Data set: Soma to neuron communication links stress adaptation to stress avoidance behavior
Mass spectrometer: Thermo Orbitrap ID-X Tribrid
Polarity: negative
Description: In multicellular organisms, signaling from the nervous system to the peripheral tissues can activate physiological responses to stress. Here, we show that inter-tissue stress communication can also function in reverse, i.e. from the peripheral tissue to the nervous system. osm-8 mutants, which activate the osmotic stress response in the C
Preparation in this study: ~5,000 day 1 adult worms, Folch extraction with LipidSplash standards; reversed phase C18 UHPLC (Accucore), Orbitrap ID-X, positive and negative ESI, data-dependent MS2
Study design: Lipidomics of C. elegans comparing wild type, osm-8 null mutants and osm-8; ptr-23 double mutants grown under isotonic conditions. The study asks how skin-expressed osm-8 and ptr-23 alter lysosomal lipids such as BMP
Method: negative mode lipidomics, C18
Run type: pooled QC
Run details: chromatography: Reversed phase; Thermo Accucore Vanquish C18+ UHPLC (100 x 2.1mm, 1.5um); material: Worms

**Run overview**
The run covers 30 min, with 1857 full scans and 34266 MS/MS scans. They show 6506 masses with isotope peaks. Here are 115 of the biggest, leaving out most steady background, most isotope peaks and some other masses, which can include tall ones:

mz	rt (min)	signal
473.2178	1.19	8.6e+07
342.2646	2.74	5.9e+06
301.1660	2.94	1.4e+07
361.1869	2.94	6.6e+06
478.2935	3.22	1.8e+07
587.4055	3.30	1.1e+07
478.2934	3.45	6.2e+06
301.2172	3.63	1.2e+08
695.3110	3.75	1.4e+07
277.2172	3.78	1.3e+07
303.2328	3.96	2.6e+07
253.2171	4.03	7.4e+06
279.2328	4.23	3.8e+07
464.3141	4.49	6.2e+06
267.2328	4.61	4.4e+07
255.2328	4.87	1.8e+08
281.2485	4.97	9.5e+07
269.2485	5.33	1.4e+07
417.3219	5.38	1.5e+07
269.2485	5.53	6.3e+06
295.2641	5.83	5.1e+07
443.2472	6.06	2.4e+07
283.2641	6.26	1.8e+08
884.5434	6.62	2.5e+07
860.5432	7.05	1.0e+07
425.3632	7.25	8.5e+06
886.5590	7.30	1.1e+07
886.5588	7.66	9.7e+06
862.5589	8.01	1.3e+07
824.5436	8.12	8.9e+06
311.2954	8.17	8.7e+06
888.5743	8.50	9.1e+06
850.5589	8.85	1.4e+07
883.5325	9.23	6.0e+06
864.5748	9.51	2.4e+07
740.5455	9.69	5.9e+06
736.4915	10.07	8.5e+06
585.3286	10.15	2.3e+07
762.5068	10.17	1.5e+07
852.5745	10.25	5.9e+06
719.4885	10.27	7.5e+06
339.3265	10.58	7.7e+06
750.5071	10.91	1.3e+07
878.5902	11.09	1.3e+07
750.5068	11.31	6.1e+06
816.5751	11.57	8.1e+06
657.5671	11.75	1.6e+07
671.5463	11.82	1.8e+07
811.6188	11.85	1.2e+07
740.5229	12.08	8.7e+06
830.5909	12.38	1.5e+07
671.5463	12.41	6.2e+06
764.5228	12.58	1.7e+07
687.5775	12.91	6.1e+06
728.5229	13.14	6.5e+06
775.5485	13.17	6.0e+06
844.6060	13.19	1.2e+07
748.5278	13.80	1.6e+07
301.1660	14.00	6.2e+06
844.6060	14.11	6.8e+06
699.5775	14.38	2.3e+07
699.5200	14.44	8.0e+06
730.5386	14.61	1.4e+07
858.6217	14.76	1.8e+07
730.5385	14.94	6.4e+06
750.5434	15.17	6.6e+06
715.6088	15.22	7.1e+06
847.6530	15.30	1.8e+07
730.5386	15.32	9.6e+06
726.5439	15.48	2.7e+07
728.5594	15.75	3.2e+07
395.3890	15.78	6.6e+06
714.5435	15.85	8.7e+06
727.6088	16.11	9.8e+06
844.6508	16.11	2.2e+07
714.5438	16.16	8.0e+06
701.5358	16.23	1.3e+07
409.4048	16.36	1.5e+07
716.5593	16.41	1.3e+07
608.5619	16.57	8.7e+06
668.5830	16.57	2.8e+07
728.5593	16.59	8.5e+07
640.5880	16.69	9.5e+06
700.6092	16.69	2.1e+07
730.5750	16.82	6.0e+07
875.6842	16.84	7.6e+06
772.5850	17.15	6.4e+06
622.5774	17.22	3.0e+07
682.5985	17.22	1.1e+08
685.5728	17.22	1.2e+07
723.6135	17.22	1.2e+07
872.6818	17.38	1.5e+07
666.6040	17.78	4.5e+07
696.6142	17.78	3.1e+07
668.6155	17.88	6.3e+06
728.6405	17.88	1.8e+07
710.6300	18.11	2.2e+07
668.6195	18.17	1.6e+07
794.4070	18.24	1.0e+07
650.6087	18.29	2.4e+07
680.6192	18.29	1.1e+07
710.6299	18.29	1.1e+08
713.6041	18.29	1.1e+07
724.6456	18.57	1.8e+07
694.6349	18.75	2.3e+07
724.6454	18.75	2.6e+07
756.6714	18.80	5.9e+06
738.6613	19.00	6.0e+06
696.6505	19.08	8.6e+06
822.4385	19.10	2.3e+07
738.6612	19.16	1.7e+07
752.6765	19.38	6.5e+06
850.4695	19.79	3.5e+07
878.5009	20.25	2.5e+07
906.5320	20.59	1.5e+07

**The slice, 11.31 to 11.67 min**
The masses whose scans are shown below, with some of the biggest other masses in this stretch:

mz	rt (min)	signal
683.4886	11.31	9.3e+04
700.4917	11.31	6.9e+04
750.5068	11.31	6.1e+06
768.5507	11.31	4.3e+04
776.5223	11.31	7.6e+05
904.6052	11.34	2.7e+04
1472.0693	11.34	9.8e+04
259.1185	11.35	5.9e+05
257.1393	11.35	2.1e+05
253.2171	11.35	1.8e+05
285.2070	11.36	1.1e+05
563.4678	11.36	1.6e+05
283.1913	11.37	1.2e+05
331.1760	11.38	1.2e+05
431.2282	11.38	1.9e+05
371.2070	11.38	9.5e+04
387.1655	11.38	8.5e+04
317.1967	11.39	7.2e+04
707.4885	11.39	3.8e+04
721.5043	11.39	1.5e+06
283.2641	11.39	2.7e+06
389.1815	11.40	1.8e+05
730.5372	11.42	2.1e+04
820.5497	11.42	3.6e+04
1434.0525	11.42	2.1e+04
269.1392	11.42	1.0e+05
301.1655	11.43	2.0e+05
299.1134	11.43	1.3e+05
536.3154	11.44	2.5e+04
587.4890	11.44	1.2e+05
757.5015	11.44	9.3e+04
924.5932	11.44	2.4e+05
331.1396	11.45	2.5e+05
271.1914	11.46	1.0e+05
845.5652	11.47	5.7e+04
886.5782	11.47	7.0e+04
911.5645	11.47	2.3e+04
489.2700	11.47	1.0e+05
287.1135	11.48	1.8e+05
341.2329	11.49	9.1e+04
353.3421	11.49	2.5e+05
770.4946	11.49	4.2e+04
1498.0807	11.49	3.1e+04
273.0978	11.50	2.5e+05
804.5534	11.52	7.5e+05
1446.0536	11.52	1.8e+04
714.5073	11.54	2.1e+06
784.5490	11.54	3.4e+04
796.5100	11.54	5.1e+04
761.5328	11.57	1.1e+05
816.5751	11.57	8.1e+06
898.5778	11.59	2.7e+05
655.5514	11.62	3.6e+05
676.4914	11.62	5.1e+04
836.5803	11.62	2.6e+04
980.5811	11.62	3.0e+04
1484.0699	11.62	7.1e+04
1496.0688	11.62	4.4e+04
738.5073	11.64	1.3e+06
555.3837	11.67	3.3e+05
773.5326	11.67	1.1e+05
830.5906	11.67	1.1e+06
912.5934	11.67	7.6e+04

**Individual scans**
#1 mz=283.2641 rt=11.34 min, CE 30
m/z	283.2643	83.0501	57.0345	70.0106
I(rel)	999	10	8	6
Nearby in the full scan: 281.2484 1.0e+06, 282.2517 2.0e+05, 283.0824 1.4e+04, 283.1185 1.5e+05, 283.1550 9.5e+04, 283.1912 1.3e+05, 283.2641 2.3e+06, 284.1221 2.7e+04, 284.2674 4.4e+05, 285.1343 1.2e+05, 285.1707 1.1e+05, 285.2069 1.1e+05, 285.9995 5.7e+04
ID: Ion formula C18H35O2-; adduct and structure open. May be an in-source fragment. (p = 0.97).
Peak assignments:
57.0345 = C3H5O-
83.0501 = C5H7O-
283.2643 = C18H35O2- (precursor)

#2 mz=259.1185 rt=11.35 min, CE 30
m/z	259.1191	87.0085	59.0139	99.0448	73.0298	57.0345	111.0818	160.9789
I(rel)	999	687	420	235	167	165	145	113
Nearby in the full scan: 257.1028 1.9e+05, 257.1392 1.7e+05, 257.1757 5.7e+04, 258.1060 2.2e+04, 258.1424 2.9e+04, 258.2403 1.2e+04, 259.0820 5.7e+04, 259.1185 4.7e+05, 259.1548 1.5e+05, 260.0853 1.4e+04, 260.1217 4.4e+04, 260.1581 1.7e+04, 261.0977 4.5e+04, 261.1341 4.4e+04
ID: Ion formula C12H19O6-; adduct and structure open. (p = 1.00).
Peak assignments:
57.0345 = C3H5O-
59.0139 = C2H3O2-
73.0298 = C3H5O2-
87.0085 = C3H3O3-
99.0448 = C5H7O2-
111.0818 = C7H11O-
259.1191 = C12H19O6- (precursor)

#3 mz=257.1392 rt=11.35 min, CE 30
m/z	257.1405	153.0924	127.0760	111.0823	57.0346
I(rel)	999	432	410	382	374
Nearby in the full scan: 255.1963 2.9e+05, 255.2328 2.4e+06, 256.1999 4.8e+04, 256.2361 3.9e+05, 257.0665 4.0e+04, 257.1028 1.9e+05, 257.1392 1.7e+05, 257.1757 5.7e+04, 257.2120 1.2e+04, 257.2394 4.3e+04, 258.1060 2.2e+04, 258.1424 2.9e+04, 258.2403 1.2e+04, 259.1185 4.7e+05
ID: Ion formula C13H21O5-; adduct and structure open. (p = 0.97).
Peak assignments:
57.0346 = C3H5O-
111.0823 = C7H11O-
127.0760 = C7H11O2-
153.0924 = C9H13O2-
257.1405 = C13H21O5- (precursor)

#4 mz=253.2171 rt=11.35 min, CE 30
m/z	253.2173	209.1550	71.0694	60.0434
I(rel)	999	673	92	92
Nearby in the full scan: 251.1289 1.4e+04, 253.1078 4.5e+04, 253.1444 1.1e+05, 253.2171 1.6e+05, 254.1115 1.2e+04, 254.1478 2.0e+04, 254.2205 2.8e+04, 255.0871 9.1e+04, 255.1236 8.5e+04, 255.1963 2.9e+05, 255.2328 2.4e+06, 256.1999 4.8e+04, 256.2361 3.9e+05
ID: Ion formula C16H29O2-; adduct and structure open. May be an in-source fragment. (p = 1.00).
Peak assignments:
209.1550 = C13H21O2- (C3H8 lost)
253.2173 = C16H29O2- (precursor)

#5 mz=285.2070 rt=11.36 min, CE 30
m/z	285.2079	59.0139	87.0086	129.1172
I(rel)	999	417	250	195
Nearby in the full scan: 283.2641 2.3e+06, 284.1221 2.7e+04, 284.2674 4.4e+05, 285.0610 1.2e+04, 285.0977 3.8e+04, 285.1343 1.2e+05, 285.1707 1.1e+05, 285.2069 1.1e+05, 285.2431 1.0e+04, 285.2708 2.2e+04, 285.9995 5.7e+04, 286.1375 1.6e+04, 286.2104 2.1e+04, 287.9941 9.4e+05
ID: Ion formula C16H29O4-; adduct and structure open. (p = 0.96).
Peak assignments:
59.0139 = C2H3O2-
87.0086 = C3H3O3-
285.2079 = C16H29O4- (precursor)

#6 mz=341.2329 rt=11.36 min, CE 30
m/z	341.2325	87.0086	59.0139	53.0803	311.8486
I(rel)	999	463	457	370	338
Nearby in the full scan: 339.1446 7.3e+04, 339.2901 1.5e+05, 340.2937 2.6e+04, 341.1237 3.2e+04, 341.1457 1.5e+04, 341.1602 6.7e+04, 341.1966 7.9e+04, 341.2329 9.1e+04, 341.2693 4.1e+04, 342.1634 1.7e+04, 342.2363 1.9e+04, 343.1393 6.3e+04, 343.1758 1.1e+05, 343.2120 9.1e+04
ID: Ion formula C19H33O5-; adduct and structure open. (p = 0.98).
Peak assignments:
59.0139 = C2H3O2-
87.0086 = C3H3O3-
341.2325 = C19H33O5- (precursor)

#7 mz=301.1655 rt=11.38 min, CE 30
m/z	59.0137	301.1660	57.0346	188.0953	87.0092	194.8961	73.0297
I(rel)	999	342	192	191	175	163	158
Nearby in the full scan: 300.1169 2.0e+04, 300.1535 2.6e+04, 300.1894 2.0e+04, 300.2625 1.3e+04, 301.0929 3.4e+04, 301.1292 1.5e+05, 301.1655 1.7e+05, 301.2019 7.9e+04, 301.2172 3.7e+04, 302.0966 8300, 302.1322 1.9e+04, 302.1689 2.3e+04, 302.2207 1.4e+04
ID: Ion formula C15H25O6-; adduct and structure open. (p = 0.99).
Peak assignments:
57.0346 = C3H5O-
59.0137 = C2H3O2-
73.0297 = C3H5O2-
87.0092 = C3H3O3-
301.1660 = C15H25O6- (precursor)

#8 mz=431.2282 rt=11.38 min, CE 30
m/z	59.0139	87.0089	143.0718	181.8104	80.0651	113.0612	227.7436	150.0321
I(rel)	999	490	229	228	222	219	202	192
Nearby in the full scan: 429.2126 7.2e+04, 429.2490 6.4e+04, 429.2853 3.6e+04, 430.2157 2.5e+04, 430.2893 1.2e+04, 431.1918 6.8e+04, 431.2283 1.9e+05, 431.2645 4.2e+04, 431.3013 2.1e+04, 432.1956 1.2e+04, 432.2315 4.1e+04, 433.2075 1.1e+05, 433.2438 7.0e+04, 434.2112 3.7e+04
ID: Ion formula C21H35O9-; adduct and structure open. (p = 0.95).
Peak assignments:
59.0139 = C2H3O2-
87.0089 = C3H3O3-
113.0612 = C6H9O2-
143.0718 = C7H11O3-
150.0321 = C8H6O3-•

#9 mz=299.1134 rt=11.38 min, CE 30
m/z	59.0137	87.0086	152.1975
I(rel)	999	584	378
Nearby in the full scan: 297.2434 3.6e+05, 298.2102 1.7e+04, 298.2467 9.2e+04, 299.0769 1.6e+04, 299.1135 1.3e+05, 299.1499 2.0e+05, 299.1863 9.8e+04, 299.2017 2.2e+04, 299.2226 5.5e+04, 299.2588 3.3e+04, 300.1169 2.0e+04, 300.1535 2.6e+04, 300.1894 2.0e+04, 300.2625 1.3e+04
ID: Ion formula C14H19O7-; adduct and structure open. (p = 0.94).
Peak assignments:
59.0137 = C2H3O2-
87.0086 = C3H3O3-

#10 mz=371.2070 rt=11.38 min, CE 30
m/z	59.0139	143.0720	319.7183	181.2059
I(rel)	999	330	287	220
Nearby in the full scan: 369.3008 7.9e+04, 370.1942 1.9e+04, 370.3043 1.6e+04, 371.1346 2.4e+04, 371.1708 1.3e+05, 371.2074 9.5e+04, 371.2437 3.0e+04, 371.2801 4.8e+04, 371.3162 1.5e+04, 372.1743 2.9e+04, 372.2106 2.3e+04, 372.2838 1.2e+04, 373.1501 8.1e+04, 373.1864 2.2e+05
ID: Ion formula C19H31O7-; adduct and structure open. (p = 0.96).
Peak assignments:
59.0139 = C2H3O2-
143.0720 = C7H11O3-

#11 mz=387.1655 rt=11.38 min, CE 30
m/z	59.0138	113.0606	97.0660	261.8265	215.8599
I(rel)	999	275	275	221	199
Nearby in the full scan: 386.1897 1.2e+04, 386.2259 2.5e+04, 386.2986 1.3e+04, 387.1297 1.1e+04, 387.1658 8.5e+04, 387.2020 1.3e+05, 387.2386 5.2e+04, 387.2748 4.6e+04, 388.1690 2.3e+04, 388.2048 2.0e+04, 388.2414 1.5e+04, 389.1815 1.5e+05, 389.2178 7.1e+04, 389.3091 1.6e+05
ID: Ion formula C18H27O9-; adduct and structure open. (p = 0.92).
Peak assignments:
59.0138 = C2H3O2-
97.0660 = C6H9O-
113.0606 = C6H9O2-

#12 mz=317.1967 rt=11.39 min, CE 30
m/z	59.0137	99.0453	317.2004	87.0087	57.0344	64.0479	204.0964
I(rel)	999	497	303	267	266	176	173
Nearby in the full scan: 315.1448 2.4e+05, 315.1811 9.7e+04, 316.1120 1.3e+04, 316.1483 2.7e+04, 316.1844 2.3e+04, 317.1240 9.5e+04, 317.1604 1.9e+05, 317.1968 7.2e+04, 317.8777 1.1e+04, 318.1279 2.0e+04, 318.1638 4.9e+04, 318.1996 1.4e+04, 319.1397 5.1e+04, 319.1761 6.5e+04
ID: Ion formula C16H29O6-; adduct and structure open. (p = 0.98).
Peak assignments:
57.0344 = C3H5O-
59.0137 = C2H3O2-
87.0087 = C3H3O3-
99.0453 = C5H7O2-
317.2004 = C16H29O6- (precursor)

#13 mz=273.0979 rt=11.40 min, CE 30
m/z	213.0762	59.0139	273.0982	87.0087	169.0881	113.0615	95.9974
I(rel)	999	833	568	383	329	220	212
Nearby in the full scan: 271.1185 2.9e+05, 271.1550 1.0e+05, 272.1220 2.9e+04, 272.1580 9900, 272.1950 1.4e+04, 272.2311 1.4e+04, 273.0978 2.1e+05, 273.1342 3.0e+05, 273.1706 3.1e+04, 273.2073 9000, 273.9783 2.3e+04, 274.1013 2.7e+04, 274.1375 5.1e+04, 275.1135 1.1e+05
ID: Ion formula C12H17O7-; adduct and structure open. (p = 0.99).
Peak assignments:
59.0139 = C2H3O2-
87.0087 = C3H3O3-
113.0615 = C6H9O2-
213.0762 = C10H13O5- (C2H4O2 lost)
273.0982 = C12H17O7- (precursor)

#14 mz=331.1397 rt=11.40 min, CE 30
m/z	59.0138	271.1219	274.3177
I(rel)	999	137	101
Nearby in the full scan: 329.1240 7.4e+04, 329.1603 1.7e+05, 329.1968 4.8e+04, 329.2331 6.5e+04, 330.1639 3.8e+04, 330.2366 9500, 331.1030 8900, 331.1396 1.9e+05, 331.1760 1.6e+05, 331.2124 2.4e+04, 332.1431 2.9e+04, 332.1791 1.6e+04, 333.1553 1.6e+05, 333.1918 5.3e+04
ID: Ion formula C15H23O8-; adduct and structure open. (p = 0.93).
Peak assignments:
59.0138 = C2H3O2-

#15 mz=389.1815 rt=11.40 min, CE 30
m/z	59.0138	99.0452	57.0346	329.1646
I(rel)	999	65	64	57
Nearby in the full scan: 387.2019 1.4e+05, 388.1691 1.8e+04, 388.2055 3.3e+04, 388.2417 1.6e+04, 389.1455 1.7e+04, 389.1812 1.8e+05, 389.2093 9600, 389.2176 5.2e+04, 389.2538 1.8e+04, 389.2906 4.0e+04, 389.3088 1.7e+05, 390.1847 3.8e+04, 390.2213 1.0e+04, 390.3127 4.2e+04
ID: Ion formula C18H29O9-; adduct and structure open. (p = 0.99).
Peak assignments:
57.0346 = C3H5O-
59.0138 = C2H3O2-
99.0452 = C5H7O2-

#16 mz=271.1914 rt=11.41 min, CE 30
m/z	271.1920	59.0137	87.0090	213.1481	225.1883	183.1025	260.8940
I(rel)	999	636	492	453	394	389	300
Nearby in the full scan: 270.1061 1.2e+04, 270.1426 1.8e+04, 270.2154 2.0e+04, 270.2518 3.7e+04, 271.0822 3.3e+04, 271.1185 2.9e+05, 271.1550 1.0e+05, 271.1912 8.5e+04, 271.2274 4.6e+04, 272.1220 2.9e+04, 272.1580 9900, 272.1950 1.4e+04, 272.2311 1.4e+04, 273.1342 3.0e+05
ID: Ion formula C15H27O4-; adduct and structure open. (p = 0.98).
Peak assignments:
59.0137 = C2H3O2-
87.0090 = C3H3O3-
183.1025 = C10H15O3- (C5H12O lost)
271.1920 = C15H27O4- (precursor)

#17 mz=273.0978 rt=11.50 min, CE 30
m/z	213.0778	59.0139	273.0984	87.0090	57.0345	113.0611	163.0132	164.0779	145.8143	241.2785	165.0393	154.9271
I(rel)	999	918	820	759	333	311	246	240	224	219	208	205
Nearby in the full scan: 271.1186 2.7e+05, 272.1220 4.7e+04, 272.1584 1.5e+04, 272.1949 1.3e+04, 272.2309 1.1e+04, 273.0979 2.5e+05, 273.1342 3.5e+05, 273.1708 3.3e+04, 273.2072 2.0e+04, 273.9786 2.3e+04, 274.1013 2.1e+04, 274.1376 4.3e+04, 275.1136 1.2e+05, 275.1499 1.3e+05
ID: Ion formula C12H17O7-; adduct and structure open. The spectrum may be mixed.

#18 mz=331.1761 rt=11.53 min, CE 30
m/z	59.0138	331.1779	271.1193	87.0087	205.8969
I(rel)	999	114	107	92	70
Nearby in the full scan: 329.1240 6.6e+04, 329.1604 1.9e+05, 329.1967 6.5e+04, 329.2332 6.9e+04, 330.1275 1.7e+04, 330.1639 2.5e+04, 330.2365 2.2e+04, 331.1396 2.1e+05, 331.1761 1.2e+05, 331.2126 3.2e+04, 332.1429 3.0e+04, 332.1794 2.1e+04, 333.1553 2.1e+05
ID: Ion formula C16H27O7-; adduct and structure open. (p = 0.98).
Peak assignments:
59.0138 = C2H3O2-
87.0087 = C3H3O3-
271.1193 = C13H19O6- (C3H8O lost)
331.1779 = C16H27O7- (precursor)

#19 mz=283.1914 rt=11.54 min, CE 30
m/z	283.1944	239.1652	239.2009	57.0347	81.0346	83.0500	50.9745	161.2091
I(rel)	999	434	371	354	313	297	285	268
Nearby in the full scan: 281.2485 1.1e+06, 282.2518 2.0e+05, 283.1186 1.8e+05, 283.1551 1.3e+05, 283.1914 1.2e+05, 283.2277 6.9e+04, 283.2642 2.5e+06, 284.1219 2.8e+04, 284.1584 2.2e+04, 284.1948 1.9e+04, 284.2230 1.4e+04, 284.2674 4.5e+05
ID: Ion formula C16H27O4-; adduct and structure open. (p = 0.99).
Peak assignments:
57.0347 = C3H5O-
81.0346 = C5H5O-
83.0500 = C5H7O-
239.1652 = C14H23O3- (C2H4O lost)
239.2009 = C15H27O2- (CO2 lost)
283.1944 = C16H27O4- (precursor)

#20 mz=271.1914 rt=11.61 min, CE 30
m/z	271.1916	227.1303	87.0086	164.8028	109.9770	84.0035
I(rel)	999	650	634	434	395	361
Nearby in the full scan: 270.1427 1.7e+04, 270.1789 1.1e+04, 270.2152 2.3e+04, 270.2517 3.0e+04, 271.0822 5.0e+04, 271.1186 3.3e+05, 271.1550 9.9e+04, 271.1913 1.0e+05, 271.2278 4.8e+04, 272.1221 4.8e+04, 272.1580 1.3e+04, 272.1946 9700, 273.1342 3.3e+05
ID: Ion formula C15H27O4-; adduct and structure open. This scan alone may not settle the call. The spectrum may be mixed.

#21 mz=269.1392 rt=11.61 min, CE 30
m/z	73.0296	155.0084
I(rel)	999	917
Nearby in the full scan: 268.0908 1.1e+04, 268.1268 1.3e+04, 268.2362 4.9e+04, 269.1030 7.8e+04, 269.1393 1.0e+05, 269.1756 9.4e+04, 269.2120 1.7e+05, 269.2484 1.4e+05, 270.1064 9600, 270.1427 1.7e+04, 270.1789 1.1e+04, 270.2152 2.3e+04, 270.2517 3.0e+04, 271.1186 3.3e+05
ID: Tentative composition C14H21O5-. This scan alone may not settle the call. (p = 0.71) The spectrum may be mixed.
Peak assignments:
73.0296 = C3H5O2-

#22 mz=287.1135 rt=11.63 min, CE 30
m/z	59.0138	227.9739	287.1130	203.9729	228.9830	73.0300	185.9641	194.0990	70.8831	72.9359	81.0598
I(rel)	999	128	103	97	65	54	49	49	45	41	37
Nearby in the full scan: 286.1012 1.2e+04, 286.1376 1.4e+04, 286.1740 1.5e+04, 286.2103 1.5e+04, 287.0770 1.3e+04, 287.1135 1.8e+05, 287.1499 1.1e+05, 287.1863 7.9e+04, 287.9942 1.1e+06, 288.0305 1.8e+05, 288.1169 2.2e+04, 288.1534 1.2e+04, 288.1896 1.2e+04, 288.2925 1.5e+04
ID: Tentative composition C13H19O7-. This scan alone may not settle the call. (p = 0.84) The spectrum may be mixed.
Peak assignments:
59.0138 = C2H3O2-
73.0300 = C3H5O2-
287.1130 = C13H19O7- (precursor)

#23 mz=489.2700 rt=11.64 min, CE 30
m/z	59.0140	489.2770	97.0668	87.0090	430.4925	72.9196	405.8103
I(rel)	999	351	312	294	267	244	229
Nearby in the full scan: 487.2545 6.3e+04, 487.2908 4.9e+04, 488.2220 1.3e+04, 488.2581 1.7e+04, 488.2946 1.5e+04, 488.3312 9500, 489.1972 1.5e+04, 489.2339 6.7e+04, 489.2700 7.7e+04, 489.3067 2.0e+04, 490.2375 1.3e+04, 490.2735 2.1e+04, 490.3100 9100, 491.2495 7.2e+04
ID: Ion formula C24H41O10-; adduct and structure open. This scan alone may not settle the call. (p = 0.93) The spectrum may be mixed.
Peak assignments:
59.0140 = C2H3O2-
87.0090 = C3H3O3-
97.0668 = C6H9O-

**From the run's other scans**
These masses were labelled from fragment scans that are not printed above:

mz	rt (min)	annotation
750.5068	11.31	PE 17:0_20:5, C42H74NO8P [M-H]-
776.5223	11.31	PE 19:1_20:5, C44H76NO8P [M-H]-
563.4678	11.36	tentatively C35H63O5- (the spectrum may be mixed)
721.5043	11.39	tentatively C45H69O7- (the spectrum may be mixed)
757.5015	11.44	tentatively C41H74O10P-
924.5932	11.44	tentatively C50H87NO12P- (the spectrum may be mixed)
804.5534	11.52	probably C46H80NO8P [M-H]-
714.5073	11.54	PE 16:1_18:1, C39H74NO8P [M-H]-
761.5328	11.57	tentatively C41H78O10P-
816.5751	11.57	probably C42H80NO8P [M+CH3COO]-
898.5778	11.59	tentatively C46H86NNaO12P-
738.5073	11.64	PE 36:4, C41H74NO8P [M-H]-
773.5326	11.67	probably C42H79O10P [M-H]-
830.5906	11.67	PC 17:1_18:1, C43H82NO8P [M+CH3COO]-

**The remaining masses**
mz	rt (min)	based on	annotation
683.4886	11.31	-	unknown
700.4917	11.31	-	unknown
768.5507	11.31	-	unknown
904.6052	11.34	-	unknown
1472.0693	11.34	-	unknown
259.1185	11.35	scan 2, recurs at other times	C12H19O6- (perhaps background, or a peak's tail)
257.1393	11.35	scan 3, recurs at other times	C13H21O5- (perhaps background, or a peak's tail)
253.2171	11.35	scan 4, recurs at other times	C16H29O2- (perhaps background, or a peak's tail)
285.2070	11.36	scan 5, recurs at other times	C16H29O4- (perhaps background, or a peak's tail)
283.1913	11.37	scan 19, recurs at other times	C16H27O4- (perhaps background, or a peak's tail)
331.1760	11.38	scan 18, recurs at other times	C16H27O7- (perhaps background, or a peak's tail)
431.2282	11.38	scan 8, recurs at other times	C21H35O9- (perhaps background, or a peak's tail)
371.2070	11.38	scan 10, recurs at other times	C19H31O7- (perhaps background, or a peak's tail)
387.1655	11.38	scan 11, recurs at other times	C18H27O9- (perhaps background, or a peak's tail)
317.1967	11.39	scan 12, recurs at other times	C16H29O6- (perhaps background, or a peak's tail)
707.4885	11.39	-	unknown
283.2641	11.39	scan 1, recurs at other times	C18H35O2- (perhaps background, or a peak's tail)
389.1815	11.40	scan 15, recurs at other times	C18H29O9- (perhaps background, or a peak's tail)
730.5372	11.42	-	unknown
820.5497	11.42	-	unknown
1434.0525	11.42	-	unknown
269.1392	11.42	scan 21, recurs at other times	tentatively C14H21O5- (the spectrum may be mixed) (perhaps background, or a peak's tail)
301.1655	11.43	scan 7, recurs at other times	C15H25O6- (perhaps background, or a peak's tail)
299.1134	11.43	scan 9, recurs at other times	C14H19O7- (perhaps background, or a peak's tail)
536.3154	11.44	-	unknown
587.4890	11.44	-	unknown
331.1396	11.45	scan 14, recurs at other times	C15H23O8- (perhaps background, or a peak's tail)
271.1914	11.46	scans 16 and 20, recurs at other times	C15H27O4- (perhaps background, or a peak's tail)
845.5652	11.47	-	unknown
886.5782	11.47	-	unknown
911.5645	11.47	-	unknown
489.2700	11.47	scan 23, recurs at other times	probably C24H41O10- (the spectrum may be mixed) (perhaps background, or a peak's tail)
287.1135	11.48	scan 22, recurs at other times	tentatively C13H19O7- (the spectrum may be mixed) (perhaps background, or a peak's tail)
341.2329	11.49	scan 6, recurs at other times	C19H33O5- (perhaps background, or a peak's tail)
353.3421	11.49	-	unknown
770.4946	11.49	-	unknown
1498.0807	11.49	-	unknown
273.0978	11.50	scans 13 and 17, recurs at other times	C12H17O7- (perhaps background, or a peak's tail)
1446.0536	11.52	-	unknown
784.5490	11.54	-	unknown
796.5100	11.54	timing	probably [M-H+CH3COONa]- of the molecule that gives 714.5073 (PE 16:1_18:1)
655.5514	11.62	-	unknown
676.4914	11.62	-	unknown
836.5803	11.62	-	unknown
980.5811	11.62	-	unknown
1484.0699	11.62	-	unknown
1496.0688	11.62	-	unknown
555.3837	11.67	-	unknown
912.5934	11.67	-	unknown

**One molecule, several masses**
- At 11.54 min, 2 masses probably come from one molecule, PE 16:1_18:1 (C39H74NO8P): 714.5073 [M-H]- and 796.5100 [M-H+CH3COONa]-.